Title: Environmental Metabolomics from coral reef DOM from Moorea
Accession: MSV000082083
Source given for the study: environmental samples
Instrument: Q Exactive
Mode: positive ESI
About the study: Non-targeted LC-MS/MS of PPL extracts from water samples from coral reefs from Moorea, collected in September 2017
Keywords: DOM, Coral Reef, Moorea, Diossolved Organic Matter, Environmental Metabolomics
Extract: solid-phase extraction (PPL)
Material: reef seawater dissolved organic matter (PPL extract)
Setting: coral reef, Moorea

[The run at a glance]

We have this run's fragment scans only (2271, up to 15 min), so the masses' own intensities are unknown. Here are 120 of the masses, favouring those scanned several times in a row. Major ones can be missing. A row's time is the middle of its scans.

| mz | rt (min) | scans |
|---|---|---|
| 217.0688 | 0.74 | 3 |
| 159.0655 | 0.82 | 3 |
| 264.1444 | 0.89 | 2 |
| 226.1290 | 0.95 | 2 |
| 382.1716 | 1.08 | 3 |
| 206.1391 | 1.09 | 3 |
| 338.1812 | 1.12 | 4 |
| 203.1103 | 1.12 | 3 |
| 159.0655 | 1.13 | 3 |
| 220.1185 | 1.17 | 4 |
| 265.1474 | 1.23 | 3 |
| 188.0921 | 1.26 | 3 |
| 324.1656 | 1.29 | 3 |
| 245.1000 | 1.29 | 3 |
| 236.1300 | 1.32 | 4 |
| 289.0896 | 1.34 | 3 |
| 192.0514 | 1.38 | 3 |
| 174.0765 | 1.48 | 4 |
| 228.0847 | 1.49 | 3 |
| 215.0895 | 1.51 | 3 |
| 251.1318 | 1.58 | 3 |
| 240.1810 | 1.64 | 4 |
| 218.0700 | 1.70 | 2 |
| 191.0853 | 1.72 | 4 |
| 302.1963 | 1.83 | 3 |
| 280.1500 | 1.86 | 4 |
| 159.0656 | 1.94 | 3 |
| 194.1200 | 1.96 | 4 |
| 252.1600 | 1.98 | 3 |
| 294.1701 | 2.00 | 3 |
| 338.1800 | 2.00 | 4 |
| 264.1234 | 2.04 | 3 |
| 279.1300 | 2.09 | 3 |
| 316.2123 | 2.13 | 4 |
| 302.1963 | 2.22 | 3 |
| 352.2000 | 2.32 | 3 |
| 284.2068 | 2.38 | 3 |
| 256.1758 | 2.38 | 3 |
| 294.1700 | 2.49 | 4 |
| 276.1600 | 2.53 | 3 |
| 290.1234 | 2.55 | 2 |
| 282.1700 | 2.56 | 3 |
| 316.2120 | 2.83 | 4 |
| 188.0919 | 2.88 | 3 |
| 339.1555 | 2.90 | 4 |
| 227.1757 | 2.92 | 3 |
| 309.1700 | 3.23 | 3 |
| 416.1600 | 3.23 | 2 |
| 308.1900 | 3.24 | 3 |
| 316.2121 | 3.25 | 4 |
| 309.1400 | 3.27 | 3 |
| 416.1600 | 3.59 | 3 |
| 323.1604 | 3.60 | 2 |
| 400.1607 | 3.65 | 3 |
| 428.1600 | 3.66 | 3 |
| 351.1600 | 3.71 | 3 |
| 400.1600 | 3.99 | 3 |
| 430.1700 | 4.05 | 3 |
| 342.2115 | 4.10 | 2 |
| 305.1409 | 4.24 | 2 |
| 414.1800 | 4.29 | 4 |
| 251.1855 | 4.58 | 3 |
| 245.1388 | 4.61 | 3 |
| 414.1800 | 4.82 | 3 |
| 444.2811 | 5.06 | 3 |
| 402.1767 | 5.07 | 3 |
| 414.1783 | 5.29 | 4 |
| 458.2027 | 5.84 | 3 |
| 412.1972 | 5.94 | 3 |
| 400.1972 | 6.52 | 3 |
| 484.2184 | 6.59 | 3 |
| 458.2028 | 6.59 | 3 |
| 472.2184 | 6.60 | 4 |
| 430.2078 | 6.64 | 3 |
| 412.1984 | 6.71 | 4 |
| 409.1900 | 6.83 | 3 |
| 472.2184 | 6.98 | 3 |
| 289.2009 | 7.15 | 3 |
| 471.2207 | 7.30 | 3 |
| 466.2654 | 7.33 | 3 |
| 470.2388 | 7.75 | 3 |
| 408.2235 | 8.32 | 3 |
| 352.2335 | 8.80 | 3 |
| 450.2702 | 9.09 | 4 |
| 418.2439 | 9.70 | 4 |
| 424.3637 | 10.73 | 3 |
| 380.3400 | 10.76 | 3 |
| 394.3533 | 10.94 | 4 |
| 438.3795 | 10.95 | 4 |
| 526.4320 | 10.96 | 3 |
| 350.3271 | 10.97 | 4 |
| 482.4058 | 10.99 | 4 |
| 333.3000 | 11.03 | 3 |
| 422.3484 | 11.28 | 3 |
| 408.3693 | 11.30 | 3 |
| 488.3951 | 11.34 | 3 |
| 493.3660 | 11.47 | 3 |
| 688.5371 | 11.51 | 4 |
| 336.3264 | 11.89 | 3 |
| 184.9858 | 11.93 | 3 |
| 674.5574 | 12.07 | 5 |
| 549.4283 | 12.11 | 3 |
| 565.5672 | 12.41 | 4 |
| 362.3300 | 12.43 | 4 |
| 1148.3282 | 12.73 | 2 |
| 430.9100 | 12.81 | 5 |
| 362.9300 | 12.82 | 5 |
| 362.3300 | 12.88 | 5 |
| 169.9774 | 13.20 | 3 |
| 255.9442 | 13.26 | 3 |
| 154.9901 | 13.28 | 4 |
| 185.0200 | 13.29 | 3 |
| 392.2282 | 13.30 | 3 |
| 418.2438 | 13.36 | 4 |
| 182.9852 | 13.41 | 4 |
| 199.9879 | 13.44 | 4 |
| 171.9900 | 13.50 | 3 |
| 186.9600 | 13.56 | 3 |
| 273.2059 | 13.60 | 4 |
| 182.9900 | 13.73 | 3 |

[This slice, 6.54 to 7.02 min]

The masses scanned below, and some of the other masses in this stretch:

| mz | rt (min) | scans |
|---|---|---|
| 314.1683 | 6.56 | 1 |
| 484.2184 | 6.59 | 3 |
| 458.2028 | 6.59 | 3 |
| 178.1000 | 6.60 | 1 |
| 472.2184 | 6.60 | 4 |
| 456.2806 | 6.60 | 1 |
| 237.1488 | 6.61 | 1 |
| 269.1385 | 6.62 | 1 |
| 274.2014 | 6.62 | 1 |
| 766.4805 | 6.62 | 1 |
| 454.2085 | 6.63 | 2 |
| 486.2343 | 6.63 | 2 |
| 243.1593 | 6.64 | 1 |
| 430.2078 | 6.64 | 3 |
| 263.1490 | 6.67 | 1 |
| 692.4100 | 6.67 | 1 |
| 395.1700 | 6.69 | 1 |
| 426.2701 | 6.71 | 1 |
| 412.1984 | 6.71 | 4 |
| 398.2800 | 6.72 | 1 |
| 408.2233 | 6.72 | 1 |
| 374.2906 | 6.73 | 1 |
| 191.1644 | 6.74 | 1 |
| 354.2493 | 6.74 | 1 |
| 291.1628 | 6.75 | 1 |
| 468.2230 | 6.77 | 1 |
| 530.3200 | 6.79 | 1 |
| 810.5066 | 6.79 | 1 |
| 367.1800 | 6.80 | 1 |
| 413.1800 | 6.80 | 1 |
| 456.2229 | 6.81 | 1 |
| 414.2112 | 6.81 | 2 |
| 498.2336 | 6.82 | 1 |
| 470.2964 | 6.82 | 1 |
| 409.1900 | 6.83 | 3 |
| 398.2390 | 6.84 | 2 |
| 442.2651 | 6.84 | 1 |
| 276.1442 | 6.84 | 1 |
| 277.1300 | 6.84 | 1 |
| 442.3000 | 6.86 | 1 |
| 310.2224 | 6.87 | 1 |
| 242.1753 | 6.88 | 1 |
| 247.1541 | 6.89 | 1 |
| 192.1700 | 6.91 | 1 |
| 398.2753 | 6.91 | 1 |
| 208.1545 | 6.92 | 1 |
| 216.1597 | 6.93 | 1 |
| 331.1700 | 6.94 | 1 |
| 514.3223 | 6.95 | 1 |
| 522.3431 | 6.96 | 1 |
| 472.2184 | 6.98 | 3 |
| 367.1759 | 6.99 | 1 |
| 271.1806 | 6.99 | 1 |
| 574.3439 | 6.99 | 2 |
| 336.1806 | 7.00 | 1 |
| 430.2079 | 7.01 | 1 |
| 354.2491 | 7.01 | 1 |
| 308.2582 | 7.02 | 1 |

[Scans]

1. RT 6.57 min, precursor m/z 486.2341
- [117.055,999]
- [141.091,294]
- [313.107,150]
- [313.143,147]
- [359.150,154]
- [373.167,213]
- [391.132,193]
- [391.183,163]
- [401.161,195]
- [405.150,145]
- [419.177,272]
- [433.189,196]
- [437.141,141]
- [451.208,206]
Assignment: C23H36NO10+; most likely C23H32O10 as [M+NH4]+. No structure assigned.

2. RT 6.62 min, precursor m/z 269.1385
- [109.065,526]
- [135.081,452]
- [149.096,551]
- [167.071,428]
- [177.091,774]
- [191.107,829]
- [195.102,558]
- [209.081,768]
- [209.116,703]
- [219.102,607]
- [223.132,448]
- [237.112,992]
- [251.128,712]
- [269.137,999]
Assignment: Composition C14H21O5+; not identified further.
Peaks:
  269.137 C14H21O5+ (precursor)
  251.128 C14H19O4+
  237.112 C13H17O4+
  219.102 C13H15O3+
  209.081 C11H13O4+
  195.102 C11H15O3+
  191.107 C12H15O2+
  177.091 C11H13O2+
  167.071 C9H11O3+
  149.096 C10H13O+
  135.081 C9H11O+
  109.065 C7H9O+

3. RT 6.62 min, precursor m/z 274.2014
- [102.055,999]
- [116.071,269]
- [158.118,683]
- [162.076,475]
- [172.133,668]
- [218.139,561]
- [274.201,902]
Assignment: Best ion formula, uncertain: C14H28NO4+.
Peaks:
  274.201 C14H28NO4+ (precursor)
  218.139 C10H20NO4+
  172.133 C9H18NO2+
  162.076 C6H12NO4+
  158.118 C8H16NO2+
  116.071 C5H10NO2+
  102.055 C4H8NO2+

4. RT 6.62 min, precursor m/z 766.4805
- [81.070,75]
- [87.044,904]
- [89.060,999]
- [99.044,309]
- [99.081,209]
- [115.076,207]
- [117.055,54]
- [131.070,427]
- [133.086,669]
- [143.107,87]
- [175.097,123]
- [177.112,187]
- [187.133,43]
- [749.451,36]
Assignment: C34H72NO17+; most likely C34H68O17 as [M+NH4]+. No structure assigned.
Peaks:
  187.133 C10H19O3+
  177.112 C8H17O4+
  175.097 C8H15O4+
  143.107 C8H15O2+
  133.086 C6H13O3+
  131.070 C6H11O3+
  117.055 C5H9O3+
  115.076 C6H11O2+
  99.081 C6H11O+
  99.044 C5H7O2+
  89.060 C4H9O2+
  87.044 C4H7O2+
  81.070 C6H9+

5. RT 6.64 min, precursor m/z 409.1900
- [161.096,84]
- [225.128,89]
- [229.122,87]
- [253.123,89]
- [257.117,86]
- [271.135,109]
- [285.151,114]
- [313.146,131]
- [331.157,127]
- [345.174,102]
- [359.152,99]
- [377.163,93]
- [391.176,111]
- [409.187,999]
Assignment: Likely calcium adduct ion: CaC17H36NO5Cl+.

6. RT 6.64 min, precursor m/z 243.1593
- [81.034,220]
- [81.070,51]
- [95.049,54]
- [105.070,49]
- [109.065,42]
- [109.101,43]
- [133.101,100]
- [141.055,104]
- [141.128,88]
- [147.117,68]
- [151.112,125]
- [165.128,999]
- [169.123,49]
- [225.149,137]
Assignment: C13H23O4+; most likely C13H22O4 as [M+H]+. No structure assigned.
Peaks:
  225.149 C13H21O3+
  169.123 C10H17O2+
  165.128 C11H17O+
  151.112 C10H15O+
  147.117 C11H15+
  141.128 C9H17O+
  141.055 C7H9O3+
  133.101 C10H13+
  109.101 C8H13+
  109.065 C7H9O+
  105.070 C8H9+
  95.049 C6H7O+
  81.070 C6H9+
  81.034 C5H5O+

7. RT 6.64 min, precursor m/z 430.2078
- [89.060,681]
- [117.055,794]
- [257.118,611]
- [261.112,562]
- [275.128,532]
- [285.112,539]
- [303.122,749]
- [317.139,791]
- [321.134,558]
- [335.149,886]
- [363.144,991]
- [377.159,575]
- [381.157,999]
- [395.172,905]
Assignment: C20H32NO9+; most likely C20H28O9 as [M+NH4]+. No structure assigned.
Peaks:
  395.172 C20H27O8+
  377.159 C20H25O7+
  363.144 C19H23O7+
  335.149 C18H23O6+
  321.134 C17H21O6+
  317.139 C18H21O5+
  303.122 C17H19O5+
  285.112 C17H17O4+
  117.055 C5H9O3+
  89.060 C4H9O2+

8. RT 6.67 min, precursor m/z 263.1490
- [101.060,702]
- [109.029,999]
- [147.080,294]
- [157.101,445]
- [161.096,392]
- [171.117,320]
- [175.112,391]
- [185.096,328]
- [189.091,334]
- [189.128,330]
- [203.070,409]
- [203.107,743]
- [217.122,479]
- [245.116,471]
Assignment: C12H23O6+; most likely C12H22O6 as [M+H]+. No structure assigned. This scan alone may not settle the call.
Peaks:
  161.096 C11H13O+
  147.080 C10H11O+
  109.029 C6H5O2+
  101.060 C5H9O2+

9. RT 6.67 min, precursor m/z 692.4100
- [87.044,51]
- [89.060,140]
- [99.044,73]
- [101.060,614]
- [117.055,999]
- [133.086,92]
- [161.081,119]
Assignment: C30H62NO16+; most likely C30H58O16 as [M+NH4]+. No structure assigned. Likely class: Carboxylic acids and derivatives.
Peaks:
  161.081 C7H13O4+
  133.086 C6H13O3+
  117.055 C5H9O3+
  101.060 C5H9O2+
  99.044 C5H7O2+
  89.060 C4H9O2+
  87.044 C4H7O2+
Ranked candidates for C30H58O16 [M+NH4]+:
  16% COC(=O)CCOCCOCCOCCOCCOCCOCCOCCOCCOCCOCCOCCOCCC(=O)OC
  13% CCOC(=O)CCOCCOCCOCCOCCOCCOCCOCCOCCOCCOCCOCCOCC(=O)OC
  4% CCC(=O)OCCOCCOCCOCCOCCOCCOCCOCCOCCOCCOCCOCCOCC(=O)OC (in silico)
  67% something else

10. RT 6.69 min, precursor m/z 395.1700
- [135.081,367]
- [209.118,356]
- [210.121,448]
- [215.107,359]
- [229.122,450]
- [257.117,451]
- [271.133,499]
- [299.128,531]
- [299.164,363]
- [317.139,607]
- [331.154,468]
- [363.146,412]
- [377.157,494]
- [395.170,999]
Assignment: Appears at about the same time as scan 7, and together they fit one molecule, C20H28O9, as [M+NH4]+ there and [M+H-H2O]+ here. The ion is then C20H27O8+.
Peaks:
  395.170 C20H27O8+ (precursor)
  331.154 C19H23O5+
  317.139 C18H21O5+
  299.164 C19H23O3+
  299.128 C18H19O4+
  271.133 C17H19O3+
  257.117 C16H17O3+
  229.122 C15H17O2+
  215.107 C14H15O2+
  209.118 C12H17O3+
  135.081 C9H11O+

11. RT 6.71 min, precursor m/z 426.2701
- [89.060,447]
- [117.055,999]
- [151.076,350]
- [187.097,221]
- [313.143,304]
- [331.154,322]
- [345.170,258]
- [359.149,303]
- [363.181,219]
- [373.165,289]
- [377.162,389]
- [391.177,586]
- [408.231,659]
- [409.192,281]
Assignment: Best ion formula, uncertain: C19H40NO9+. This ion alone may not settle the call. Some main peaks are unassigned, so the spectrum may be mixed.

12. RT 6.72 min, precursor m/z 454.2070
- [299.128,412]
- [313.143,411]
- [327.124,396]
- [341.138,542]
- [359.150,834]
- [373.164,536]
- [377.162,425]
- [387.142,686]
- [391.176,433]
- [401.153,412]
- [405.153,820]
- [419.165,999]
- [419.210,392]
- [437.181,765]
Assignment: Composition C22H32NO9+; not identified further.
Peaks:
  437.181 C22H29O9+
  391.176 C21H27O7+
  373.164 C21H25O6+
  359.150 C20H23O6+
  341.138 C20H21O5+
  327.124 C19H19O5+
  313.143 C19H21O4+

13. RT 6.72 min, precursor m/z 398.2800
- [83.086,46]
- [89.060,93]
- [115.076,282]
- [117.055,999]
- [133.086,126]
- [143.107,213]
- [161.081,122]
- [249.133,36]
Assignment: Fragments with one fitting formula: 161.081 C7H13O4+, 143.107 C8H15O2+, 133.086 C6H13O3+, 117.055 C5H9O3+, 115.076 C6H11O2+, 89.060 C4H9O2+.

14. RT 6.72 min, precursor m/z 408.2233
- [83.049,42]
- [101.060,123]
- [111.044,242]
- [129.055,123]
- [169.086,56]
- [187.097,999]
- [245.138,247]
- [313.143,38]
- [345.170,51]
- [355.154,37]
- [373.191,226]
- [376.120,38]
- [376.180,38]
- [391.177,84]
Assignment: C18H34NO9+; most likely C18H30O9 as [M+NH4]+. No structure assigned.
Peaks:
  245.138 C12H21O5+
  187.097 C9H15O4+
  169.086 C9H13O3+
  129.055 C6H9O3+
  111.044 C6H7O2+
  101.060 C5H9O2+
  83.049 C5H7O+
Ranked candidates for C18H30O9 [M+NH4]+:
  19% CC(COC(=O)CCCCC(=O)O)OCC(C)OC(=O)CCCCC(=O)O
  8% CC(COCC(C)OC(=O)CCCCC(=O)O)OC(=O)CCCCC(=O)O (in silico)
  73% something else

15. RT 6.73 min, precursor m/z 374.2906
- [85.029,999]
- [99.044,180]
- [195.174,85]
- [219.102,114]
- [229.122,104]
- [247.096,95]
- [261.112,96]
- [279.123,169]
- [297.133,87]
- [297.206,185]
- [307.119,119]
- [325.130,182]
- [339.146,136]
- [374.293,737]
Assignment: Tentative formulas, best first: C20H40NO5+, score 0.20. Fragments with one fitting formula: 99.044 C5H7O2+, 85.029 C4H5O2+.

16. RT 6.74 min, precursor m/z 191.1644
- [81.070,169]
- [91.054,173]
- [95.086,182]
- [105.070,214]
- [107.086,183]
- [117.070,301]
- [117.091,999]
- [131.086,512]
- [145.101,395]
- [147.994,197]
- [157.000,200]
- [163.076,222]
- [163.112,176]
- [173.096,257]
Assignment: C10H23O3+; most likely C10H22O3 as [M+H]+. No structure assigned.

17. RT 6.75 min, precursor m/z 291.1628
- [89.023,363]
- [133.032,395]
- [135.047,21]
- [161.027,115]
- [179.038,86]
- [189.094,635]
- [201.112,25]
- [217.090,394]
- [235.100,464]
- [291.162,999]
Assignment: C14H27O4S+; most likely C14H26O4S as [M+H]+. No structure assigned.
Peaks:
  291.162 C14H27O4S+ (precursor)
  235.100 C10H19O4S+
  217.090 C10H17O3S+
  201.112 C10H17O4+
  189.094 C9H17O2S+
  179.038 C6H11O4S+
  161.027 C6H9O3S+
  133.032 C5H9O2S+
  89.023 C3H5O3+

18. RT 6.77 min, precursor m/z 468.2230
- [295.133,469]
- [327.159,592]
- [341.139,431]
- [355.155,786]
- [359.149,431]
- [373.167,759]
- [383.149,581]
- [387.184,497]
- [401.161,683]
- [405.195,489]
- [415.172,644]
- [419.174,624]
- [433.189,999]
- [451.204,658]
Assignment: C23H34NO9+; most likely C23H30O9 as [M+NH4]+. No structure assigned.
Peaks:
  401.161 C22H25O7+
  383.149 C22H23O6+
  359.149 C20H23O6+
  355.155 C21H23O5+
  341.139 C20H21O5+
  327.159 C20H23O4+

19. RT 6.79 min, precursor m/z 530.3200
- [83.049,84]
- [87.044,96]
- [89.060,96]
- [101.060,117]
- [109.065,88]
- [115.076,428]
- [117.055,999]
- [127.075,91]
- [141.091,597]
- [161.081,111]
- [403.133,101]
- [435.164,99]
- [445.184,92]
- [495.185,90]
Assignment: Fragments with one fitting formula: 161.081 C7H13O4+, 141.091 C8H13O2+, 127.075 C7H11O2+, 117.055 C5H9O3+, 115.076 C6H11O2+, 109.065 C7H9O+, 101.060 C5H9O2+, 89.060 C4H9O2+, 87.044 C4H7O2+, 83.049 C5H7O+.

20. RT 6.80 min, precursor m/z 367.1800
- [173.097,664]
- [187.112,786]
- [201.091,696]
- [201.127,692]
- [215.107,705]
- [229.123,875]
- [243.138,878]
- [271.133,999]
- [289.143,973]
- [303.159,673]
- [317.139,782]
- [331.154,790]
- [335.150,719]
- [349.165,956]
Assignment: Likely calcium adduct ion: CaC18H31O5+.

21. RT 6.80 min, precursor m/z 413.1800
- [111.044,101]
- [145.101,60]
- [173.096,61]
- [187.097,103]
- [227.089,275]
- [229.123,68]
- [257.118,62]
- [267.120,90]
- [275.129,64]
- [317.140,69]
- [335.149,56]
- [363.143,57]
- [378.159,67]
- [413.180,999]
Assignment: Appears at about the same time as scan 14, and the two masses fit one molecule, C18H30O9, as [M+NH4]+ there and [M+Na]+ here. The ion is then C18H30NaO9+.
Peaks:
  413.180 C18H30NaO9+ (precursor)
  335.149 C18H23O6+
  275.129 C16H19O4+
  267.120 C12H20NaO5+
  257.118 C16H17O3+
  229.123 C15H17O2+
  227.089 C9H16NaO5+
  187.097 C9H15O4+
  173.096 C12H13O+
  145.101 C11H13+
  111.044 C6H7O2+

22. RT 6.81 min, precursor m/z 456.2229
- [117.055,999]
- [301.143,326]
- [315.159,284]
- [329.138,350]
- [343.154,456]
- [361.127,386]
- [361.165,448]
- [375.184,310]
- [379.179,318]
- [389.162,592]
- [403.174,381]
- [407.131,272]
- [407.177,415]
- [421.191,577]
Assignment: Composition C22H34NO9+; not identified further. This scan alone may not settle the call.

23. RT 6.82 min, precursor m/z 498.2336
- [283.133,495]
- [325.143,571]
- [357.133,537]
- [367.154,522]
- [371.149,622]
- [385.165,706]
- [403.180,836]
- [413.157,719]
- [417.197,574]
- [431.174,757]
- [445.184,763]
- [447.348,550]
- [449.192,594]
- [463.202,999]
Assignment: C24H36NO10+; most likely C24H32O10 as [M+NH4]+. No structure assigned.

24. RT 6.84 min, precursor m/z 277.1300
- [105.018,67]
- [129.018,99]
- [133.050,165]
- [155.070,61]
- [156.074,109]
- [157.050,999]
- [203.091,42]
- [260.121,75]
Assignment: Fragments with one fitting formula: 157.050 C7H9O4+, 155.070 C8H11O3+, 133.050 C5H9O4+, 129.018 C5H5O4+, 105.018 C3H5O4+.

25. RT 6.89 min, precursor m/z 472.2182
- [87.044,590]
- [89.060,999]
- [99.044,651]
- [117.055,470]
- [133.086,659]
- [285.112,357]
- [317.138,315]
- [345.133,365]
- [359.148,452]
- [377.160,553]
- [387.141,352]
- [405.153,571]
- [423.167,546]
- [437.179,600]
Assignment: C22H34NO10+; most likely C22H30O10 as [M+NH4]+. No structure assigned.
Peaks:
  405.153 C21H25O8+
  377.160 C20H25O7+
  359.148 C20H23O6+
  345.133 C19H21O6+
  133.086 C6H13O3+
  117.055 C5H9O3+
  99.044 C5H7O2+
  89.060 C4H9O2+
  87.044 C4H7O2+

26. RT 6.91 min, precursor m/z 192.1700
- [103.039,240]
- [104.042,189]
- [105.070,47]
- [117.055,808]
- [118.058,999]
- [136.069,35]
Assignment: No annotation.

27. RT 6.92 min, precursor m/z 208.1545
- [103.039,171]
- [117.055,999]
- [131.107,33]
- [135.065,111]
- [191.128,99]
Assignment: C9H22NO4+; most likely C9H18O4 as [M+NH4]+. No structure assigned. Some main peaks are unassigned, so the spectrum may be mixed.

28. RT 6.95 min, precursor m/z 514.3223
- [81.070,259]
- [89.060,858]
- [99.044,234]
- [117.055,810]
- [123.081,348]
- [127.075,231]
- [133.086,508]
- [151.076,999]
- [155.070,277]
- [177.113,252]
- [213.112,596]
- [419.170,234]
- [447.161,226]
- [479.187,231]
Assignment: Tentative formulas, best first: C23H48NO11+, score 0.28. Fragments with one fitting formula: 155.070 C8H11O3+, 151.076 C9H11O2+, 133.086 C6H13O3+, 127.075 C7H11O2+, 123.081 C8H11O+, 117.055 C5H9O3+, 99.044 C5H7O2+, 89.060 C4H9O2+, 81.070 C6H9+. Commonly read as 133.086 (polyethylene glycol unit), 89.060 (polyethylene glycol unit), though other structures fit.

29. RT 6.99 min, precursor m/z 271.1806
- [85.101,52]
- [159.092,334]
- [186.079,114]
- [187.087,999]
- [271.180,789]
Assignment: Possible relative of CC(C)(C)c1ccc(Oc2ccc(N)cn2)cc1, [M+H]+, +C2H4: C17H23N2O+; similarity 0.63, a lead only. Tentative formulas, best first: C17H23N2O+, score 0.68. If right, neutral C17H22N2O, [M+H]+. Assuming C17H23N2O+: fragments: 187.087 C11H11N2O+, 159.092 C10H11N2+, 85.101 C6H13+.

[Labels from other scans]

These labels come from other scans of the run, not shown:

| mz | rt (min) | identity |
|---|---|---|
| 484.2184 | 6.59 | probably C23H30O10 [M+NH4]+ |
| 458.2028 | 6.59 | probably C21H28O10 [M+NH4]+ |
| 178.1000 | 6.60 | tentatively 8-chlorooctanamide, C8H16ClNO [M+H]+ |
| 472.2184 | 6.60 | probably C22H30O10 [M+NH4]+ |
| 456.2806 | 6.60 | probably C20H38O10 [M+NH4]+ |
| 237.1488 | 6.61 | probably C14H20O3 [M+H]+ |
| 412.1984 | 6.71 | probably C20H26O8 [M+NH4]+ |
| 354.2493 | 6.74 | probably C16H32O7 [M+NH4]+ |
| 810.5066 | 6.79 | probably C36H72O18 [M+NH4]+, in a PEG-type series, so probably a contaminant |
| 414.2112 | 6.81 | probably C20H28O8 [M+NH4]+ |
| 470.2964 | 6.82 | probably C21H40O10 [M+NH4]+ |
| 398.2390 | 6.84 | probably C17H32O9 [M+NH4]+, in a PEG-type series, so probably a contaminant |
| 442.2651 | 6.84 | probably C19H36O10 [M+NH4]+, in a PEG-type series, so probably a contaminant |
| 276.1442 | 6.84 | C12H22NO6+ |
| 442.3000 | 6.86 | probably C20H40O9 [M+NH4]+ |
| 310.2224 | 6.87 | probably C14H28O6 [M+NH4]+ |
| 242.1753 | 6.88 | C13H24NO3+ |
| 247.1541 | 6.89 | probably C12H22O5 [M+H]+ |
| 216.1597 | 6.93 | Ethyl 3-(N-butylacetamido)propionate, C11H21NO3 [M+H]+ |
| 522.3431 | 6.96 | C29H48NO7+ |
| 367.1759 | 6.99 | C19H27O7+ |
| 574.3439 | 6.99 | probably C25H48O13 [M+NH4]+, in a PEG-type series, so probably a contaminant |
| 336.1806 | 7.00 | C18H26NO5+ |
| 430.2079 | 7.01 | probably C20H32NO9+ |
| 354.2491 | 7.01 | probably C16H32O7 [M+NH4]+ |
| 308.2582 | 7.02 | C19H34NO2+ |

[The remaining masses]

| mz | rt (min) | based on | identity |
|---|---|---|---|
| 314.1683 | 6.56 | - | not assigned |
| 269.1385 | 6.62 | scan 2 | C14H21O5+ |
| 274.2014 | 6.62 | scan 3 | tentatively C14H28NO4+ |
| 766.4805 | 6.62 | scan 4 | probably C34H68O17 [M+NH4]+, in a PEG-type series, so probably a contaminant |
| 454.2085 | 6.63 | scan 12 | C22H32NO9+ |
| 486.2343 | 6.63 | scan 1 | probably C23H32O10 [M+NH4]+ |
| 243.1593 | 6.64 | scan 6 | probably C13H22O4 [M+H]+ |
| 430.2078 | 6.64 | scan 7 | probably C20H28O9 [M+NH4]+ |
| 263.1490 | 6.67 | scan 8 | probably C12H22O6 [M+H]+ |
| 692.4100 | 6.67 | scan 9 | probably C30H58O16 [M+NH4]+ |
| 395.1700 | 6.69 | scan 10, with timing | probably [M+H-H2O]+ of the molecule that gives 430.2078 (C20H28O9) |
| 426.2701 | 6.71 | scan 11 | tentatively C19H40NO9+ (the spectrum may be mixed) |
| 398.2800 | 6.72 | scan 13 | not assigned |
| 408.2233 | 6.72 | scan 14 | probably C18H30O9 [M+NH4]+ |
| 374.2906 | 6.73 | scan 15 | not assigned |
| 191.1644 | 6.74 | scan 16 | probably C10H22O3 [M+H]+ |
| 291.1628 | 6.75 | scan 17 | probably C14H26O4S [M+H]+ |
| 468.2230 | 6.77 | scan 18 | probably C23H30O9 [M+NH4]+ |
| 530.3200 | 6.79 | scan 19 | not assigned |
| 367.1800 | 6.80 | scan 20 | probably a calcium adduct ion |
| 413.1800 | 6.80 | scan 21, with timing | probably [M+Na]+ of the molecule that gives 408.2233 (C18H30O9) |
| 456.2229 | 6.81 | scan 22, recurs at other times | probably C22H34NO9+ (perhaps background, or a peak's tail) |
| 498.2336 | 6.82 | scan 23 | probably C24H32O10 [M+NH4]+ |
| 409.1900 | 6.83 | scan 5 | probably a calcium adduct ion |
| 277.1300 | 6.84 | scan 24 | not assigned |
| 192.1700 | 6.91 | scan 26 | not assigned |
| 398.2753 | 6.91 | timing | probably [2M+NH4]+ of the molecule that gives 208.1545 (C9H18O4) |
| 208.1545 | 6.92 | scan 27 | probably C9H18O4 [M+NH4]+ (the spectrum may be mixed) |
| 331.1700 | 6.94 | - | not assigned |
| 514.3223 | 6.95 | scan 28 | not assigned |
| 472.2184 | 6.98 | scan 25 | probably C22H30O10 [M+NH4]+ |
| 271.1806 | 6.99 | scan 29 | not assigned |

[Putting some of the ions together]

- At 6.64 min, 2 masses probably come from one molecule, C20H28O9: 430.2078 [M+NH4]+ and 395.1700 [M+H-H2O]+.
- At 6.72 min, 2 masses probably come from one molecule, C18H30O9: 408.2233 [M+NH4]+ and 413.1800 [M+Na]+.
- At 6.92 min, 2 masses probably come from one molecule, C9H18O4: 208.1545 [M+NH4]+ and 398.2753 [2M+NH4]+.